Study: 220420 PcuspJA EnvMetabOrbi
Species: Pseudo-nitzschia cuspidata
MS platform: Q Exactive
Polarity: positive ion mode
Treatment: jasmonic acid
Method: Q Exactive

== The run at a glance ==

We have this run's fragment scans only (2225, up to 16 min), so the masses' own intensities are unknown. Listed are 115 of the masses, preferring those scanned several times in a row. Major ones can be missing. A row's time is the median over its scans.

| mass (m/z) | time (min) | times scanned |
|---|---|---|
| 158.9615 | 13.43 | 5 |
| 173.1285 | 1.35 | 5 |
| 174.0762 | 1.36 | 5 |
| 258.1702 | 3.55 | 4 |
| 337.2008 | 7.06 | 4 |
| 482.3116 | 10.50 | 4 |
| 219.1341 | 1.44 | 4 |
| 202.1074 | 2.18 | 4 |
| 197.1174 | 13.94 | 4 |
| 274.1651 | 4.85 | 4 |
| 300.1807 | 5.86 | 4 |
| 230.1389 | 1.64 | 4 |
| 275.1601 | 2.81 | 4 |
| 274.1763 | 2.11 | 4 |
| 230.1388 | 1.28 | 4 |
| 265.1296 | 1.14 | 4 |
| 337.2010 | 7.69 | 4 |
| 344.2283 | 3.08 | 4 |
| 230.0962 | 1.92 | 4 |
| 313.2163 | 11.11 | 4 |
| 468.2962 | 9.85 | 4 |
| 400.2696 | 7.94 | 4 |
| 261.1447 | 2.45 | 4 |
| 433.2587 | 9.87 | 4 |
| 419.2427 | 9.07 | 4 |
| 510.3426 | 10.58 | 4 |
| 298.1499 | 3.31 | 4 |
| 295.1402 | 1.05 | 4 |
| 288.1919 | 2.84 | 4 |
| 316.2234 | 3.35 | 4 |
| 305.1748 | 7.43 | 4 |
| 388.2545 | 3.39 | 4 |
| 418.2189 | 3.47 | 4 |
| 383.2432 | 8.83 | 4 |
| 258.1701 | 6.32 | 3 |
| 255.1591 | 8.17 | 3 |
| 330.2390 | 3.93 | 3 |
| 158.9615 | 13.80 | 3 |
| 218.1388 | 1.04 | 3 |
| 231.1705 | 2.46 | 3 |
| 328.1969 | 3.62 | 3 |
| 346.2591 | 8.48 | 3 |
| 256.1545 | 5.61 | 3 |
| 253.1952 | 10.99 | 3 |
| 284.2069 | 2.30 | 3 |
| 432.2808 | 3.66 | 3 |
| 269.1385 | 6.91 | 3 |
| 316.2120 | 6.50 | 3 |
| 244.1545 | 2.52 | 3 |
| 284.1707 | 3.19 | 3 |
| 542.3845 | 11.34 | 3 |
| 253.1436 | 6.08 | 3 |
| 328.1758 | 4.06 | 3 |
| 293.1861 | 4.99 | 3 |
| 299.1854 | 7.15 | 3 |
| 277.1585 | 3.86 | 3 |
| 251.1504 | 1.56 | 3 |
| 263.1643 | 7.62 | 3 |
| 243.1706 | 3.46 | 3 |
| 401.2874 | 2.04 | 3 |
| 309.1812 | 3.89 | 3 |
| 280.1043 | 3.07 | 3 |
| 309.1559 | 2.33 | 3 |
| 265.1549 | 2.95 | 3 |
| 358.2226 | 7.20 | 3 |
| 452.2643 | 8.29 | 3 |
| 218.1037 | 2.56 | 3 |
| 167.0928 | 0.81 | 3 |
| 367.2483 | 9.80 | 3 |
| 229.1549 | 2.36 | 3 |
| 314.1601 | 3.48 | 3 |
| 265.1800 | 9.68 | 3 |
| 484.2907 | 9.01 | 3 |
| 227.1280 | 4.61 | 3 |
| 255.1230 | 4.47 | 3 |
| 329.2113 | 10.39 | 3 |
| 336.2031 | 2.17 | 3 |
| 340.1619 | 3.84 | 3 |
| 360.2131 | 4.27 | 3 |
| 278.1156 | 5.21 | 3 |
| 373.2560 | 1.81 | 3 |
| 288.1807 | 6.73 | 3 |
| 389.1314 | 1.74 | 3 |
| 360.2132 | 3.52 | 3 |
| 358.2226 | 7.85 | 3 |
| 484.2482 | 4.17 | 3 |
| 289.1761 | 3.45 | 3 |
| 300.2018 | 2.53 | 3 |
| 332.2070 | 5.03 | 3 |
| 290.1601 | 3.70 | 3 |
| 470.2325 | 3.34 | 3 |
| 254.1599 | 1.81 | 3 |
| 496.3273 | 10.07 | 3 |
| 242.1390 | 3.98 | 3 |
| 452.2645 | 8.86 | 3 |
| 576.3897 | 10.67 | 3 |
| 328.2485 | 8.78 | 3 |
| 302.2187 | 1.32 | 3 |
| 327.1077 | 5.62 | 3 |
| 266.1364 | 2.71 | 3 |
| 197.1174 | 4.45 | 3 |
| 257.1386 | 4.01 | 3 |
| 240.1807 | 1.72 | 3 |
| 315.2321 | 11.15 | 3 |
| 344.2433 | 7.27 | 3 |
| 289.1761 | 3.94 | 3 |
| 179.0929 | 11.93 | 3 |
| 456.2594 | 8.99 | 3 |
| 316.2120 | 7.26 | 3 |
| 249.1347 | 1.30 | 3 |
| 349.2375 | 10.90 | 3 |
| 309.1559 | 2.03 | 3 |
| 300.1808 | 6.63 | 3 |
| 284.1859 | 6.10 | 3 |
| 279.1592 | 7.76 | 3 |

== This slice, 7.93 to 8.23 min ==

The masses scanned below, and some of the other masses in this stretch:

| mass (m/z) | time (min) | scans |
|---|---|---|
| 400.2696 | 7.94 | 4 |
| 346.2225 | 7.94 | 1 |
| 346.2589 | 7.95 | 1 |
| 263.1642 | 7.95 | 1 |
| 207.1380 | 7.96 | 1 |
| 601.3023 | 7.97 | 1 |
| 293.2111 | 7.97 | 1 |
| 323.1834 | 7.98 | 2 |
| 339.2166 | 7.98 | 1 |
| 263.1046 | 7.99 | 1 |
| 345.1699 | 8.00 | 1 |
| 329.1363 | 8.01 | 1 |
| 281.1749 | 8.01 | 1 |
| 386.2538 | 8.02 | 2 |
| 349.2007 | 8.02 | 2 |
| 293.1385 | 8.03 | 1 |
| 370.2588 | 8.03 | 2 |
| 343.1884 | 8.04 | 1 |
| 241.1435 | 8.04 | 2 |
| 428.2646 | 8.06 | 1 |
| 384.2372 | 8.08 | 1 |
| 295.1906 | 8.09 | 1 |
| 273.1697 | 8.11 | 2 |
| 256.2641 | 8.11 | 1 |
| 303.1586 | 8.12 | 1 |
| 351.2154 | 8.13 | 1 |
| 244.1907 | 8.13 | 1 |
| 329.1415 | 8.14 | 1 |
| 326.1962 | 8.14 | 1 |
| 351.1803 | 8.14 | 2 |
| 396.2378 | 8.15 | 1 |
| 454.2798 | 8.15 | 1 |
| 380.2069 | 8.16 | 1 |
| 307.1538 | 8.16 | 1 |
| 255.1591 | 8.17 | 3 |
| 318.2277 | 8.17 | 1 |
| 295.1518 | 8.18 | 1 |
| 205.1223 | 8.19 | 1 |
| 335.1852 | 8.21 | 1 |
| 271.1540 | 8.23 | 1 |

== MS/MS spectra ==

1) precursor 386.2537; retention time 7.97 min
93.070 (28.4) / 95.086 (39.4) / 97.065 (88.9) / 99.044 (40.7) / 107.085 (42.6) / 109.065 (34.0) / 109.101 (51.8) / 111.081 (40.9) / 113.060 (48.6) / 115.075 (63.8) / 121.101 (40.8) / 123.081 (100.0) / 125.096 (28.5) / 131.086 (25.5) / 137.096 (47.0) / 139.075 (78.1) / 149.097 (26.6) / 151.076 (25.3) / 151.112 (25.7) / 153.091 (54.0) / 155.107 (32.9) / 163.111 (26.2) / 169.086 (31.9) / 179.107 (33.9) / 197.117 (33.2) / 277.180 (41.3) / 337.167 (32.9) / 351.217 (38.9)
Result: Likely formula C20H32O6 ([M+NH4]+, ion C20H36NO6+). Estimated probability 0.93.
Peak assignments:
351.217 = C20H31O5+ (loss of H2O + NH3)
277.180 = C17H25O3+
197.117 = C11H17O3+
179.107 = C11H15O2+
169.086 = C9H13O3+
163.111 = C11H15O+
155.107 = C9H15O2+
153.091 = C9H13O2+
151.112 = C10H15O+
151.076 = C9H11O2+
149.097 = C10H13O+
139.075 = C8H11O2+
137.096 = C9H13O+
125.096 = C8H13O+
115.075 = C6H11O2+
113.060 = C6H9O2+
111.081 = C7H11O+
109.101 = C8H13+
109.065 = C7H9O+
107.085 = C8H11+
99.044 = C5H7O2+
97.065 = C6H9O+
95.086 = C7H11+
93.070 = C7H9+

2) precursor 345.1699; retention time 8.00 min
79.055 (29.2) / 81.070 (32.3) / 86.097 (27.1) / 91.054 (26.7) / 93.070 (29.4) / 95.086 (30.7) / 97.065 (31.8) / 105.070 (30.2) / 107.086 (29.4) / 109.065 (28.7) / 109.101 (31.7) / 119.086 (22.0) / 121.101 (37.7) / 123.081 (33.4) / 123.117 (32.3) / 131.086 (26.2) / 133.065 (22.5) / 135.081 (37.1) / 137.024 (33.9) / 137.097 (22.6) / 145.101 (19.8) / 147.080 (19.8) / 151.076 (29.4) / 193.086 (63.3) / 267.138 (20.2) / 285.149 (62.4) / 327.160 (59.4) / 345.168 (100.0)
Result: Neutral losses: H2O to 327.160, C2H4O2 to 285.149. Low-mass fragments fit 151.076 C9H11O2+, 145.101 C11H13+, 137.097 C9H13O+, 135.081 C9H11O+, 123.117 C9H15+, 119.086 C9H11+, 109.101 C8H13+, 109.065 C7H9O+, 107.086 C8H11+, 105.070 C8H9+, 97.065 C6H9O+, 95.086 C7H11+, 93.070 C7H9+, 91.054 C7H7+, 86.097 C5H12N+, 81.070 C6H9+, 79.055 C6H7+. Possible markers: 91.054 (benzyl or tropylium), 86.097 (leucine or isoleucine immonium).

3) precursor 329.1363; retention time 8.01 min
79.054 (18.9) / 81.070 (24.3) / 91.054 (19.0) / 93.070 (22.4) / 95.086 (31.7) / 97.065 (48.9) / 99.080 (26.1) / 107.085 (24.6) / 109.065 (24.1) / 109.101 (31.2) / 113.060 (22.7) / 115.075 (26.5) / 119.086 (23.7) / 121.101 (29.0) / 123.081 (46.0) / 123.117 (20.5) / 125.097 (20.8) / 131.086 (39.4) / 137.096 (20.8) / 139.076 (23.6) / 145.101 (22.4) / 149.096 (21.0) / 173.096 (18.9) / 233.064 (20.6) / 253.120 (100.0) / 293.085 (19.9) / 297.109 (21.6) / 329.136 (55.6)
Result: Likely formula C17H22O5 ([M+Na]+, ion C17H22NaO5+). Estimated probability 0.77.
Peak assignments:
329.136 = C17H22NaO5+ precursor
297.109 = C16H18NaO4+ (loss of CH4O)
253.120 = C15H18NaO2+ (loss of C2H4O3)
173.096 = C12H13O+
149.096 = C10H13O+
145.101 = C11H13+
139.076 = C8H11O2+
137.096 = C9H13O+
125.097 = C8H13O+
123.117 = C9H15+
119.086 = C9H11+
115.075 = C6H11O2+
113.060 = C6H9O2+
109.101 = C8H13+
109.065 = C7H9O+
107.085 = C8H11+
99.080 = C6H11O+
97.065 = C6H9O+
95.086 = C7H11+
93.070 = C7H9+
91.054 = C7H7+
81.070 = C6H9+
79.054 = C6H7+

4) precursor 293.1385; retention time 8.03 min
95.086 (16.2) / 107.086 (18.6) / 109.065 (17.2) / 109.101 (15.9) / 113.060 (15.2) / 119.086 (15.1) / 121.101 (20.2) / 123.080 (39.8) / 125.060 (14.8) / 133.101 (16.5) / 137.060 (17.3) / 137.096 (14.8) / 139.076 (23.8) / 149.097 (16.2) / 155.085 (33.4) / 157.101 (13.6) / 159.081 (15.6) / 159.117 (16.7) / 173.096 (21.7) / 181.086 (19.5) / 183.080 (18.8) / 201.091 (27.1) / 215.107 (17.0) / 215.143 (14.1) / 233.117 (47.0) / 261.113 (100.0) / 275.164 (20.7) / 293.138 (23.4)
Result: Likely formula C16H20O5 ([M+H]+, ion C16H21O5+). Estimated probability 0.88.
Ranked candidates for C16H20O5 [M+H]+:
COC(=O)C1=C(C(=O)OC)C23CCCCC2CC1C(=O)C3, p=0.07
Methoxyamericanolide A, COC12CC(C)C34OC3CC3(C)OC34CC1=C(C)C(=O)O2, p=0.06
COC(=O)C1C(C(=O)OC)C2C3CC(C4CC5OC5C43)C12, p=0.05
not listed, p=0.82
Peak assignments:
293.138 = C16H21O5+ precursor
261.113 = C15H17O4+ (loss of CH4O)
233.117 = C14H17O3+ (loss of C2H4O2)
215.143 = C15H19O+ (loss of CH2O4)
215.107 = C14H15O2+ (loss of C2H6O3)
201.091 = C13H13O2+ (loss of C3H8O3)
183.080 = C13H11O+
181.086 = C10H13O3+
173.096 = C12H13O+
159.117 = C12H15+
159.081 = C11H11O+
157.101 = C12H13+
155.085 = C12H11+
149.097 = C10H13O+
139.076 = C8H11O2+
137.096 = C9H13O+
137.060 = C8H9O2+
125.060 = C7H9O2+
119.086 = C9H11+
113.060 = C6H9O2+
109.101 = C8H13+
109.065 = C7H9O+
107.086 = C8H11+
95.086 = C7H11+

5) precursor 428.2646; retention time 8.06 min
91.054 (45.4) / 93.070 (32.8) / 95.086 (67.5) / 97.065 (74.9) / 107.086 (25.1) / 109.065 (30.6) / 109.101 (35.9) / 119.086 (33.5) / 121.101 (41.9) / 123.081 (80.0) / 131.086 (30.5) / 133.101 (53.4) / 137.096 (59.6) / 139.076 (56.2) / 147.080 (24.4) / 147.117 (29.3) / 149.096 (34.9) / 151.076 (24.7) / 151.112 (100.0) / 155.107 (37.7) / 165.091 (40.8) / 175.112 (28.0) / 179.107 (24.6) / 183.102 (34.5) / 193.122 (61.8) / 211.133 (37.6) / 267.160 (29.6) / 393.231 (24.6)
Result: The ion is C22H38NO7+. Estimated probability 0.98.
Peak assignments:
267.160 = C15H23O4+
211.133 = C12H19O3+
193.122 = C12H17O2+
183.102 = C10H15O3+
179.107 = C11H15O2+
175.112 = C12H15O+
165.091 = C10H13O2+
155.107 = C9H15O2+
151.112 = C10H15O+
151.076 = C9H11O2+
149.096 = C10H13O+
147.117 = C11H15+
147.080 = C10H11O+
139.076 = C8H11O2+
137.096 = C9H13O+
119.086 = C9H11+
109.101 = C8H13+
109.065 = C7H9O+
107.086 = C8H11+
97.065 = C6H9O+
95.086 = C7H11+
93.070 = C7H9+
91.054 = C7H7+

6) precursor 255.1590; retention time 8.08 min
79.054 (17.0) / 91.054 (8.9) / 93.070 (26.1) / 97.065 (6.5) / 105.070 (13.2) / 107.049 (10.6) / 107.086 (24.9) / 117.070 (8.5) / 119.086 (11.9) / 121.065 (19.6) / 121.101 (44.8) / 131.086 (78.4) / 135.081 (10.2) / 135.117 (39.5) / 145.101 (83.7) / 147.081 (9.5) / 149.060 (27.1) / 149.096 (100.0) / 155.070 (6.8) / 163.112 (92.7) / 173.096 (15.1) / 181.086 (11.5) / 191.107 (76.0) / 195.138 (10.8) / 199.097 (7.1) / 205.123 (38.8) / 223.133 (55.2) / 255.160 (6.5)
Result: Likely formula C14H22O4 ([M+H]+, ion C14H23O4+). Estimated probability 0.97. Likely class: Fatty Acyls.
Peak assignments:
255.160 = C14H23O4+ precursor
223.133 = C13H19O3+ (loss of CH4O)
205.123 = C13H17O2+
199.097 = C10H15O4+ (loss of C4H8)
195.138 = C12H19O2+ (loss of C2H4O2)
191.107 = C12H15O2+
181.086 = C10H13O3+ (loss of C4H10O)
173.096 = C12H13O+
163.112 = C11H15O+ (loss of C3H8O3)
155.070 = C8H11O3+
149.096 = C10H13O+
145.101 = C11H13+
135.117 = C10H15+
135.081 = C9H11O+
121.065 = C8H9O+
119.086 = C9H11+
117.070 = C9H9+
107.086 = C8H11+
107.049 = C7H7O+
105.070 = C8H9+
97.065 = C6H9O+
93.070 = C7H9+
91.054 = C7H7+
79.054 = C6H7+

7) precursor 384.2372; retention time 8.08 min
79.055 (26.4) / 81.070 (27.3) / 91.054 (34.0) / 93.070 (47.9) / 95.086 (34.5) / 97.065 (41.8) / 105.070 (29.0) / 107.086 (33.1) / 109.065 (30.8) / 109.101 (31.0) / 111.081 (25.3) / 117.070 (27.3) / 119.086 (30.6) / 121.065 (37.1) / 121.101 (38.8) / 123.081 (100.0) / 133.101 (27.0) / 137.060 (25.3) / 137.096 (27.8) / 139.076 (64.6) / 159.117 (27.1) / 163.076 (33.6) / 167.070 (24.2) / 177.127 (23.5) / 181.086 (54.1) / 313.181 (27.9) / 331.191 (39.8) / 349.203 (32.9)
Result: Likely formula C20H30O6 ([M+NH4]+, ion C20H34NO6+). This scan alone may not settle the call. Estimated probability 0.92.
Peak assignments:
331.191 = C20H27O4+ (loss of 2 H2O + NH3)
313.181 = C20H25O3+
181.086 = C10H13O3+
177.127 = C12H17O+
167.070 = C9H11O3+
163.076 = C10H11O2+
159.117 = C12H15+
139.076 = C8H11O2+
137.096 = C9H13O+
137.060 = C8H9O2+
121.065 = C8H9O+
119.086 = C9H11+
117.070 = C9H9+
111.081 = C7H11O+
109.101 = C8H13+
109.065 = C7H9O+
107.086 = C8H11+
105.070 = C8H9+
97.065 = C6H9O+
95.086 = C7H11+
93.070 = C7H9+
91.054 = C7H7+
81.070 = C6H9+
79.055 = C6H7+

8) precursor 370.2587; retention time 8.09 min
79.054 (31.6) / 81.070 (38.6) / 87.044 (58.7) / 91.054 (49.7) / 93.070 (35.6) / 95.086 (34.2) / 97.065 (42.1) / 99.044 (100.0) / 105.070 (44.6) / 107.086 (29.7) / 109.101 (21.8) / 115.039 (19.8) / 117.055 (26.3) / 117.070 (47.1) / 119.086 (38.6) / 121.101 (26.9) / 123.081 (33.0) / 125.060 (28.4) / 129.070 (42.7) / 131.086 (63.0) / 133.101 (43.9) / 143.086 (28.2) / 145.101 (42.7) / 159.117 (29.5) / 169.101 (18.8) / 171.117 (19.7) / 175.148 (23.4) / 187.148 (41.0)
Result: Likely formula C20H32O5 ([M+NH4]+, ion C20H36NO5+). Estimated probability 0.96.
Peak assignments:
187.148 = C14H19+
175.148 = C13H19+
171.117 = C13H15+
169.101 = C13H13+
159.117 = C12H15+
145.101 = C11H13+
143.086 = C11H11+
129.070 = C10H9+
125.060 = C7H9O2+
119.086 = C9H11+
117.070 = C9H9+
117.055 = C5H9O3+
115.039 = C5H7O3+
109.101 = C8H13+
107.086 = C8H11+
105.070 = C8H9+
99.044 = C5H7O2+
97.065 = C6H9O+
95.086 = C7H11+
93.070 = C7H9+
91.054 = C7H7+
87.044 = C4H7O2+
81.070 = C6H9+
79.054 = C6H7+

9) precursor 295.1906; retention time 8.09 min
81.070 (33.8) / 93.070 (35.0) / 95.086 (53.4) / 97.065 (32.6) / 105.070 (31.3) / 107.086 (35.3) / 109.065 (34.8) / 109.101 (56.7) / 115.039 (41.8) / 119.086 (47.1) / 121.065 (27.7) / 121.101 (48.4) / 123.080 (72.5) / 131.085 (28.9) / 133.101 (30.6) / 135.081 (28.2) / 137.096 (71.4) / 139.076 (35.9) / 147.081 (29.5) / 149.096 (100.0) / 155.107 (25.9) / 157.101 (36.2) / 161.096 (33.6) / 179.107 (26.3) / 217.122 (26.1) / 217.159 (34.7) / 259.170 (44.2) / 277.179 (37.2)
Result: Likely formula C17H26O4 ([M+H]+, ion C17H27O4+). Estimated probability 0.85.
Peak assignments:
277.179 = C17H25O3+ (loss of H2O)
259.170 = C17H23O2+ (loss of 2 H2O)
217.159 = C15H21O+ (loss of C2H6O3)
217.122 = C14H17O2+
179.107 = C11H15O2+
161.096 = C11H13O+
157.101 = C12H13+
155.107 = C9H15O2+
149.096 = C10H13O+
147.081 = C10H11O+
139.076 = C8H11O2+
137.096 = C9H13O+
135.081 = C9H11O+
121.065 = C8H9O+
119.086 = C9H11+
115.039 = C5H7O3+
109.101 = C8H13+
109.065 = C7H9O+
107.086 = C8H11+
105.070 = C8H9+
97.065 = C6H9O+
95.086 = C7H11+
93.070 = C7H9+
81.070 = C6H9+

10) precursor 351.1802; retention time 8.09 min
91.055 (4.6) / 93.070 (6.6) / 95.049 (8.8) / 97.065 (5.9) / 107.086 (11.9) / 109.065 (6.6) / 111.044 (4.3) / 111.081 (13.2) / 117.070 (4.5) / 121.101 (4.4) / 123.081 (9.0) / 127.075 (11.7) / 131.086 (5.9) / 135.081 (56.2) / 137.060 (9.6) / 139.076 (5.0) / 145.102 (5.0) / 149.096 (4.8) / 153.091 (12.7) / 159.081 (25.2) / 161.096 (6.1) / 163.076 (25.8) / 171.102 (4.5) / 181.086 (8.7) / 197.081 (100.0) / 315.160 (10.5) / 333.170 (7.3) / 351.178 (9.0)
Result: The ion is C19H27O6+. Estimated probability 0.99.
Peak assignments:
351.178 = C19H27O6+ precursor
333.170 = C19H25O5+ (loss of H2O)
315.160 = C19H23O4+ (loss of 2 H2O)
197.081 = C10H13O4+
181.086 = C10H13O3+
171.102 = C9H15O3+
163.076 = C10H11O2+
161.096 = C11H13O+
159.081 = C11H11O+
153.091 = C9H13O2+
149.096 = C10H13O+
145.102 = C11H13+
139.076 = C8H11O2+
137.060 = C8H9O2+
135.081 = C9H11O+
127.075 = C7H11O2+
117.070 = C9H9+
111.081 = C7H11O+
111.044 = C6H7O2+
109.065 = C7H9O+
107.086 = C8H11+
97.065 = C6H9O+
95.049 = C6H7O+
93.070 = C7H9+
91.055 = C7H7+

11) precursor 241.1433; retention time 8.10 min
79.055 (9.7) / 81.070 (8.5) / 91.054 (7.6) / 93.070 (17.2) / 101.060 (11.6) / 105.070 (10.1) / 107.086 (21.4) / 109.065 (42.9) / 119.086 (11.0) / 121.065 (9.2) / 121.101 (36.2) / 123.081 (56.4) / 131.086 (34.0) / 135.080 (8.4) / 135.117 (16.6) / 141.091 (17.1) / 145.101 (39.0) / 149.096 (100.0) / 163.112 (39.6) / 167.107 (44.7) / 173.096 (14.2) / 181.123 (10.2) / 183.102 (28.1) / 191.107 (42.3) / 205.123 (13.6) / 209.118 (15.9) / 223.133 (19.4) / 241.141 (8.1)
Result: Likely formula C13H20O4 ([M+H]+, ion C13H21O4+). Estimated probability 0.92.
Peak assignments:
241.141 = C13H21O4+ precursor
223.133 = C13H19O3+ (loss of H2O)
209.118 = C12H17O3+ (loss of CH4O)
205.123 = C13H17O2+ (loss of 2 H2O)
191.107 = C12H15O2+
183.102 = C10H15O3+ (loss of C3H6O)
181.123 = C11H17O2+ (loss of C2H4O2)
173.096 = C12H13O+
167.107 = C10H15O2+ (loss of C3H6O2)
163.112 = C11H15O+ (loss of C2H6O3)
149.096 = C10H13O+ (loss of C3H8O3)
145.101 = C11H13+
141.091 = C8H13O2+
135.117 = C10H15+
135.080 = C9H11O+
121.065 = C8H9O+
119.086 = C9H11+
109.065 = C7H9O+
107.086 = C8H11+
105.070 = C8H9+
101.060 = C5H9O2+
93.070 = C7H9+
91.054 = C7H7+
81.070 = C6H9+
79.055 = C6H7+

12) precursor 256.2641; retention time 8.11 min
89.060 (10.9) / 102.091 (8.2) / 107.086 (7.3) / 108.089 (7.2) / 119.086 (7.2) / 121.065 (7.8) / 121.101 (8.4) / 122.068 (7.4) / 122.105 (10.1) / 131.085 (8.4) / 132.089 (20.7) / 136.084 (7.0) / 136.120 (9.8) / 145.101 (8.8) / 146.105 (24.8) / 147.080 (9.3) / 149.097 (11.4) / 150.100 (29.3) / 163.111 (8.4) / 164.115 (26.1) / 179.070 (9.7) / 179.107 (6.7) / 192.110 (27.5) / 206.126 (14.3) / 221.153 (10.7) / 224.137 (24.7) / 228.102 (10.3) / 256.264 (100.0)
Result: Low-mass fragments fit 102.091 C5H12NO+.

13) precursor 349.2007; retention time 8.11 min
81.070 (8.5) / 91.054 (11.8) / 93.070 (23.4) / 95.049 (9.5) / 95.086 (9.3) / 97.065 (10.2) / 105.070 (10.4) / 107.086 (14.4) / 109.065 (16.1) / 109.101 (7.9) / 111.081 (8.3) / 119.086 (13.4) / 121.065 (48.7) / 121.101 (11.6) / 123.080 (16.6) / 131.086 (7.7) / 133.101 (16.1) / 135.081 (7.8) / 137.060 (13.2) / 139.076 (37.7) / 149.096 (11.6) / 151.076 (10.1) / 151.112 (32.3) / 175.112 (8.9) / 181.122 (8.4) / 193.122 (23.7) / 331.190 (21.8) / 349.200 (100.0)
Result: Appears at about the same time as scan 7, and the two masses fit one molecule, C20H30O6, as [M+NH4]+ there and [M+H-H2O]+ here. The ion is then C20H29O5+.
Peak assignments:
349.200 = C20H29O5+ precursor
193.122 = C12H17O2+
181.122 = C11H17O2+
175.112 = C12H15O+
151.112 = C10H15O+
151.076 = C9H11O2+
149.096 = C10H13O+
139.076 = C8H11O2+
137.060 = C8H9O2+
135.081 = C9H11O+
121.065 = C8H9O+
119.086 = C9H11+
111.081 = C7H11O+
109.101 = C8H13+
109.065 = C7H9O+
107.086 = C8H11+
105.070 = C8H9+
97.065 = C6H9O+
95.086 = C7H11+
95.049 = C6H7O+
93.070 = C7H9+
91.054 = C7H7+
81.070 = C6H9+

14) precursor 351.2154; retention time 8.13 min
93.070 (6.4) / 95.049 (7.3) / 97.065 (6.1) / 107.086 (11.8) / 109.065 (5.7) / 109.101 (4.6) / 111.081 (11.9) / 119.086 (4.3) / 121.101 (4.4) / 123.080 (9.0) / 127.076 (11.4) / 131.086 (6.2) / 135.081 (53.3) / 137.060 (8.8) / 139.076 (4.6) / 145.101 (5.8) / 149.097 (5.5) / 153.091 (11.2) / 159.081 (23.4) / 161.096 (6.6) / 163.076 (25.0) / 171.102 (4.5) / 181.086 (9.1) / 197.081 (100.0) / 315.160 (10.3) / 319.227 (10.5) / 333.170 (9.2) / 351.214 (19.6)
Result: Low-mass fragments fit 153.091 C9H13O2+, 149.097 C10H13O+, 145.101 C11H13+, 137.060 C8H9O2+, 135.081 C9H11O+, 127.076 C7H11O2+, 111.081 C7H11O+, 109.065 C7H9O+, 107.086 C8H11+, 97.065 C6H9O+, 95.049 C6H7O+, 93.070 C7H9+.

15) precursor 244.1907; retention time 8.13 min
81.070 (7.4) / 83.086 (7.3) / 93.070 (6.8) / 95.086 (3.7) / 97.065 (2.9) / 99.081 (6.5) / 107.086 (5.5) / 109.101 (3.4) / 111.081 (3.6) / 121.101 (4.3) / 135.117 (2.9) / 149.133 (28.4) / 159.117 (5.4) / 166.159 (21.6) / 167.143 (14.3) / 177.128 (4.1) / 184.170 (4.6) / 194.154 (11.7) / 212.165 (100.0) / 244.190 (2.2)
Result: Likely formula C13H25NO3 ([M+H]+, ion C13H26NO3+). Estimated probability 1.00. Likely class: Fatty Acyls.
Peak assignments:
244.190 = C13H26NO3+ precursor
212.165 = C12H22NO2+ (loss of CH4O)
194.154 = C12H20NO+
184.170 = C11H22NO+ (loss of C2H4O2)
177.128 = C12H17O+
167.143 = C11H19O+ (loss of C2H7NO2)
166.159 = C11H20N+ (loss of C2H6O3)
159.117 = C12H15+
149.133 = C11H17+
107.086 = C8H11+
99.081 = C6H11O+
93.070 = C7H9+
83.086 = C6H11+
81.070 = C6H9+

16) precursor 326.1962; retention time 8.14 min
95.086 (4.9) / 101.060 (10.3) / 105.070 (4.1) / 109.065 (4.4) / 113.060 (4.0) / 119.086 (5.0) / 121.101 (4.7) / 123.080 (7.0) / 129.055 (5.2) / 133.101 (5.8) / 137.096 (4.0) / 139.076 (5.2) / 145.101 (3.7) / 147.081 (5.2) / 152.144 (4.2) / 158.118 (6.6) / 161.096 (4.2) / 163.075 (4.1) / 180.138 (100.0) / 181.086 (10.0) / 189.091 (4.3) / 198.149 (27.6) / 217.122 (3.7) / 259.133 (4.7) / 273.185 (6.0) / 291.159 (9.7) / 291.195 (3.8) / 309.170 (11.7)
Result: Best ion formula, uncertain: C17H28NO5+. Estimated probability 0.86.
Peak assignments:
309.170 = C17H25O5+ (loss of NH3)
291.159 = C17H23O4+ (loss of H2O + NH3)
259.133 = C16H19O3+
198.149 = C11H20NO2+
181.086 = C10H13O3+
180.138 = C11H18NO+
163.075 = C10H11O2+
161.096 = C11H13O+
158.118 = C8H16NO2+
152.144 = C10H18N+
147.081 = C10H11O+
139.076 = C8H11O2+
137.096 = C9H13O+
129.055 = C6H9O3+
119.086 = C9H11+
113.060 = C6H9O2+
109.065 = C7H9O+
105.070 = C8H9+
101.060 = C5H9O2+
95.086 = C7H11+

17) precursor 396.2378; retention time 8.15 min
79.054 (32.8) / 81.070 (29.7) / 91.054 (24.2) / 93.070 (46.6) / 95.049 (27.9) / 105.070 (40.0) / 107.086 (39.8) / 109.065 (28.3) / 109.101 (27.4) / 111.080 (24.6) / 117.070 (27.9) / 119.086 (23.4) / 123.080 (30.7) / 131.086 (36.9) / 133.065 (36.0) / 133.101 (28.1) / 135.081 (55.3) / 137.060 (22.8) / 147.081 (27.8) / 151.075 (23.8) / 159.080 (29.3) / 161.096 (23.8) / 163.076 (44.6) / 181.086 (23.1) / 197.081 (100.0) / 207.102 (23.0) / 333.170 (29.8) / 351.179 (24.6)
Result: Best ion formula, uncertain: C21H34NO6+. Estimated probability 0.86.
Peak assignments:
333.170 = C19H25O5+
207.102 = C12H15O3+
197.081 = C10H13O4+
181.086 = C10H13O3+
163.076 = C10H11O2+
161.096 = C11H13O+
159.080 = C11H11O+
151.075 = C9H11O2+
147.081 = C10H11O+
137.060 = C8H9O2+
135.081 = C9H11O+
133.065 = C9H9O+
119.086 = C9H11+
117.070 = C9H9+
111.080 = C7H11O+
109.101 = C8H13+
109.065 = C7H9O+
107.086 = C8H11+
105.070 = C8H9+
95.049 = C6H7O+
93.070 = C7H9+
91.054 = C7H7+
81.070 = C6H9+
79.054 = C6H7+

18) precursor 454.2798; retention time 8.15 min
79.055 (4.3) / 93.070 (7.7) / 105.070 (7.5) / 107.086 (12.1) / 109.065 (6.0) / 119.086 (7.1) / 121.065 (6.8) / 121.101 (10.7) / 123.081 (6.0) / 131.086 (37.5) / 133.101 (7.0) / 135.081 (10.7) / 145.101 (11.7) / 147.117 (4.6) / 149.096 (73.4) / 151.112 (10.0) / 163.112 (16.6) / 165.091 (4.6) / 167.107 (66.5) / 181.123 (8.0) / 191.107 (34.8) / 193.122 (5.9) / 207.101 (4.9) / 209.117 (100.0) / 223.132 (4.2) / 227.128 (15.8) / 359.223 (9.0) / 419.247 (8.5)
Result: Likely formula C24H36O7 ([M+NH4]+, ion C24H40NO7+). Estimated probability 1.00.
Peak assignments:
359.223 = C22H31O4+
227.128 = C12H19O4+
223.132 = C13H19O3+
209.117 = C12H17O3+
207.101 = C12H15O3+
193.122 = C12H17O2+
191.107 = C12H15O2+
181.123 = C11H17O2+
167.107 = C10H15O2+
165.091 = C10H13O2+
163.112 = C11H15O+
151.112 = C10H15O+
149.096 = C10H13O+
147.117 = C11H15+
145.101 = C11H13+
135.081 = C9H11O+
121.065 = C8H9O+
119.086 = C9H11+
109.065 = C7H9O+
107.086 = C8H11+
105.070 = C8H9+
93.070 = C7H9+
79.055 = C6H7+

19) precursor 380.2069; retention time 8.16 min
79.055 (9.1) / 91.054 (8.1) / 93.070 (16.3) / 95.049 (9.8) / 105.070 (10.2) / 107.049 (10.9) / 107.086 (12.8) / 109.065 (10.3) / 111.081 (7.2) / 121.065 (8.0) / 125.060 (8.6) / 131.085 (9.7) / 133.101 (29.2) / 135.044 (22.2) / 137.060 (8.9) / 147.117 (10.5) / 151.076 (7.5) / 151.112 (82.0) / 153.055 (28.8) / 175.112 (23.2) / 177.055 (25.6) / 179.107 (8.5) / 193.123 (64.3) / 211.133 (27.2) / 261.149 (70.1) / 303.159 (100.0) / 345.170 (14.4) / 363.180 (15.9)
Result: Likely formula C20H26O6 ([M+NH4]+, ion C20H30NO6+). Estimated probability 0.98.
Peak assignments:
363.180 = C20H27O6+ (loss of NH3)
345.170 = C20H25O5+ (loss of H2O + NH3)
303.159 = C18H23O4+ (loss of C2H7NO2)
261.149 = C16H21O3+
211.133 = C12H19O3+
193.123 = C12H17O2+
179.107 = C11H15O2+
177.055 = C10H9O3+
175.112 = C12H15O+
153.055 = C8H9O3+
151.112 = C10H15O+
151.076 = C9H11O2+
147.117 = C11H15+
137.060 = C8H9O2+
135.044 = C8H7O2+
125.060 = C7H9O2+
121.065 = C8H9O+
111.081 = C7H11O+
109.065 = C7H9O+
107.086 = C8H11+
107.049 = C7H7O+
105.070 = C8H9+
95.049 = C6H7O+
93.070 = C7H9+
91.054 = C7H7+
79.055 = C6H7+

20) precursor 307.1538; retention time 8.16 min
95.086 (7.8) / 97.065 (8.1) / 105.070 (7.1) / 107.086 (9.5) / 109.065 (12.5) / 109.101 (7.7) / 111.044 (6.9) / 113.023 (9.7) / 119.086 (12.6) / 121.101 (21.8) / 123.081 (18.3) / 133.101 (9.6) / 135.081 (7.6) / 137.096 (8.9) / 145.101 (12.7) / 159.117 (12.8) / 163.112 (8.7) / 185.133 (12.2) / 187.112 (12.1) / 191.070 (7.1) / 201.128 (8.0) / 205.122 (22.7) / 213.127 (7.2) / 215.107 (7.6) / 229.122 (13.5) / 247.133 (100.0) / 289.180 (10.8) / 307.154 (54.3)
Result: The ion is C17H23O5+. Estimated probability 1.00.
Peak assignments:
307.154 = C17H23O5+ precursor
247.133 = C15H19O3+ (loss of C2H4O2)
229.122 = C15H17O2+ (loss of C2H6O3)
215.107 = C14H15O2+ (loss of C3H8O3)
213.127 = C15H17O+ (loss of C2H6O4)
205.122 = C13H17O2+
201.128 = C14H17O+
191.070 = C11H11O3+
187.112 = C13H15O+
185.133 = C14H17+
163.112 = C11H15O+
159.117 = C12H15+
145.101 = C11H13+
137.096 = C9H13O+
135.081 = C9H11O+
119.086 = C9H11+
113.023 = C5H5O3+
111.044 = C6H7O2+
109.101 = C8H13+
109.065 = C7H9O+
107.086 = C8H11+
105.070 = C8H9+
97.065 = C6H9O+
95.086 = C7H11+

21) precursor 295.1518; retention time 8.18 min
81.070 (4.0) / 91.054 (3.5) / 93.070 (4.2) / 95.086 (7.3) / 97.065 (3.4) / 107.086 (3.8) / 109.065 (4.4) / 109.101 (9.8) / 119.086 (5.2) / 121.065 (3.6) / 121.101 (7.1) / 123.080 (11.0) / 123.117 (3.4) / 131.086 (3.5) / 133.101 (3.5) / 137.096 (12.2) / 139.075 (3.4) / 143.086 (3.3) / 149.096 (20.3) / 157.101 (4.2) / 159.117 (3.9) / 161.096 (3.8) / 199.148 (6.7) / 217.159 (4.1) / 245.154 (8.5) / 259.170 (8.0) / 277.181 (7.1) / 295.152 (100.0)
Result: Likely formula C14H24O5 ([M+Na]+, ion C14H24NaO5+). This ion alone may not settle the call. Estimated probability 0.92.
Peak assignments:
295.152 = C14H24NaO5+ precursor
161.096 = C11H13O+
159.117 = C12H15+
157.101 = C12H13+
149.096 = C10H13O+
143.086 = C11H11+
139.075 = C8H11O2+
137.096 = C9H13O+
123.117 = C9H15+
121.065 = C8H9O+
119.086 = C9H11+
109.101 = C8H13+
109.065 = C7H9O+
107.086 = C8H11+
97.065 = C6H9O+
95.086 = C7H11+
93.070 = C7H9+
91.054 = C7H7+
81.070 = C6H9+

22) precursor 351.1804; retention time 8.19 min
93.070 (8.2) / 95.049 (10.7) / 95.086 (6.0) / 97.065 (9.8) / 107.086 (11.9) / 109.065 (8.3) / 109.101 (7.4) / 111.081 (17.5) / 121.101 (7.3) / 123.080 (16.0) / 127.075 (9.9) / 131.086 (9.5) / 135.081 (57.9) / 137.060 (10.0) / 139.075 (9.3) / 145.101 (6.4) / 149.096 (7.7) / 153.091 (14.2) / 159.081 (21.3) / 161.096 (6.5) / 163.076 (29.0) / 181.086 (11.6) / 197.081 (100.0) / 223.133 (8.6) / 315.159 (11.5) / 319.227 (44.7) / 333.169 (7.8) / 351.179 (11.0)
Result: Likely formula C19H26O6 ([M+H]+, ion C19H27O6+). Estimated probability 0.82.
Peak assignments:
351.179 = C19H27O6+ precursor
315.159 = C19H23O4+ (loss of 2 H2O)
223.133 = C13H19O3+
197.081 = C10H13O4+
181.086 = C10H13O3+
163.076 = C10H11O2+
161.096 = C11H13O+
159.081 = C11H11O+
153.091 = C9H13O2+
149.096 = C10H13O+
145.101 = C11H13+
139.075 = C8H11O2+
137.060 = C8H9O2+
135.081 = C9H11O+
127.075 = C7H11O2+
111.081 = C7H11O+
109.101 = C8H13+
109.065 = C7H9O+
107.086 = C8H11+
97.065 = C6H9O+
95.086 = C7H11+
95.049 = C6H7O+
93.070 = C7H9+

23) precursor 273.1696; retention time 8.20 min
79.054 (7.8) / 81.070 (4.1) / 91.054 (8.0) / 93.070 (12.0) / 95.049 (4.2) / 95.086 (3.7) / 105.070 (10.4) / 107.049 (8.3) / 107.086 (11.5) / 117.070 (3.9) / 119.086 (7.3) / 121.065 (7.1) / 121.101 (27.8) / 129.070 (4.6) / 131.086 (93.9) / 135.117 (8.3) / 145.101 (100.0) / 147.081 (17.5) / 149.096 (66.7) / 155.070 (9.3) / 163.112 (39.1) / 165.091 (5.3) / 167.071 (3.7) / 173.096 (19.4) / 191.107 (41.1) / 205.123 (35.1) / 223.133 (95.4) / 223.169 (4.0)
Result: Appears at about the same time as scan 21, and the two masses fit one molecule, C14H24O5, as [M+Na]+ there and [M+H]+ here. That would make the ion C14H25O5+.
Peak assignments:
223.133 = C13H19O3+
205.123 = C13H17O2+
191.107 = C12H15O2+
173.096 = C12H13O+
163.112 = C11H15O+
155.070 = C8H11O3+
149.096 = C10H13O+
147.081 = C10H11O+
145.101 = C11H13+
135.117 = C10H15+
129.070 = C10H9+
121.065 = C8H9O+
119.086 = C9H11+
107.086 = C8H11+
107.049 = C7H7O+
105.070 = C8H9+
95.049 = C6H7O+
93.070 = C7H9+
91.054 = C7H7+
81.070 = C6H9+
79.054 = C6H7+

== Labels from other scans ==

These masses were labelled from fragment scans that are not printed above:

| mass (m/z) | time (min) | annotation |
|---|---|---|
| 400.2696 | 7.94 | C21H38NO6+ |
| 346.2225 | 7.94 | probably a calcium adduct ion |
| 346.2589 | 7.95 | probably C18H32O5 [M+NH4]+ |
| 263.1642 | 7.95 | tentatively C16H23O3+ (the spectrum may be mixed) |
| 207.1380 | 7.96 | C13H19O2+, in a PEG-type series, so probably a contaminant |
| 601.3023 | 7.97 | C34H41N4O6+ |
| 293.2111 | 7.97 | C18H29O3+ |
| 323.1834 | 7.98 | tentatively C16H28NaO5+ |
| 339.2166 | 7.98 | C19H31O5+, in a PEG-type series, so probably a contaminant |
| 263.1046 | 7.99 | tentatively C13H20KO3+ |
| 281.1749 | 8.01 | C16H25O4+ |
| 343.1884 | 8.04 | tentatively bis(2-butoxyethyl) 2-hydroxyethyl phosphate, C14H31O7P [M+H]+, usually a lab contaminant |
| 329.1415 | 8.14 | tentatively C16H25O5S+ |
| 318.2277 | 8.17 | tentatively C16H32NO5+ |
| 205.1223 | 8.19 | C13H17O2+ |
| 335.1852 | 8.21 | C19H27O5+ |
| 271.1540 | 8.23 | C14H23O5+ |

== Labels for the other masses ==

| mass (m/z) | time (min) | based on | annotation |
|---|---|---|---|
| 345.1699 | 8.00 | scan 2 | unknown |
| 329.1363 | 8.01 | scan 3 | probably C17H22O5 [M+Na]+ |
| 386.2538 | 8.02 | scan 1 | probably C20H32O6 [M+NH4]+ |
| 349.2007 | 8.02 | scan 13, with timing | probably [M+H-H2O]+ of the molecule that gives 384.2372 (C20H30O6) |
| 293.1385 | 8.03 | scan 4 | probably C16H20O5 [M+H]+ |
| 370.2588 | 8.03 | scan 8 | probably C20H32O5 [M+NH4]+ |
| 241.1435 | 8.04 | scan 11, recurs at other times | probably C13H20O4 [M+H]+ (perhaps background, or a peak's tail) |
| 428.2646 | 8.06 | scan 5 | C22H38NO7+ |
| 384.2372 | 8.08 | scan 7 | probably C20H30O6 [M+NH4]+ |
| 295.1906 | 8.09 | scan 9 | probably C17H26O4 [M+H]+, in a PEG-type series, so probably a contaminant |
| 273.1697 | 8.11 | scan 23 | probably C14H24O5 [M+H]+ |
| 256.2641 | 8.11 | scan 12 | unknown |
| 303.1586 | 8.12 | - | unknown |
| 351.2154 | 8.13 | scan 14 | unknown |
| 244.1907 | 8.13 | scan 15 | probably C13H25NO3 [M+H]+ |
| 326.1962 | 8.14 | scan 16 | tentatively C17H28NO5+ |
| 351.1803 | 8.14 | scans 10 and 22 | probably C19H26O6 [M+H]+ |
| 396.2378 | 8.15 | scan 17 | tentatively C21H34NO6+ |
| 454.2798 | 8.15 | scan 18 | probably C24H36O7 [M+NH4]+ |
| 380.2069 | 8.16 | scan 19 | probably C20H26O6 [M+NH4]+ |
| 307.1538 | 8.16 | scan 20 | C17H23O5+ |
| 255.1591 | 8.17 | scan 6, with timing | probably [M+H-H2O]+ of the molecule that gives 273.1697 (C14H24O5) |
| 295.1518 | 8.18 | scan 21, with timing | probably [M+Na]+ of the molecule that gives 273.1697 (C14H24O5) |

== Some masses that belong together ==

- At 8.08 min, 2 masses probably come from one molecule, C20H30O6: 384.2372 [M+NH4]+ and 349.2007 [M+H-H2O]+.
- At 8.11 min, 3 masses probably come from one molecule, C14H24O5: 273.1697 [M+H]+, 295.1518 [M+Na]+ and 255.1591 [M+H-H2O]+.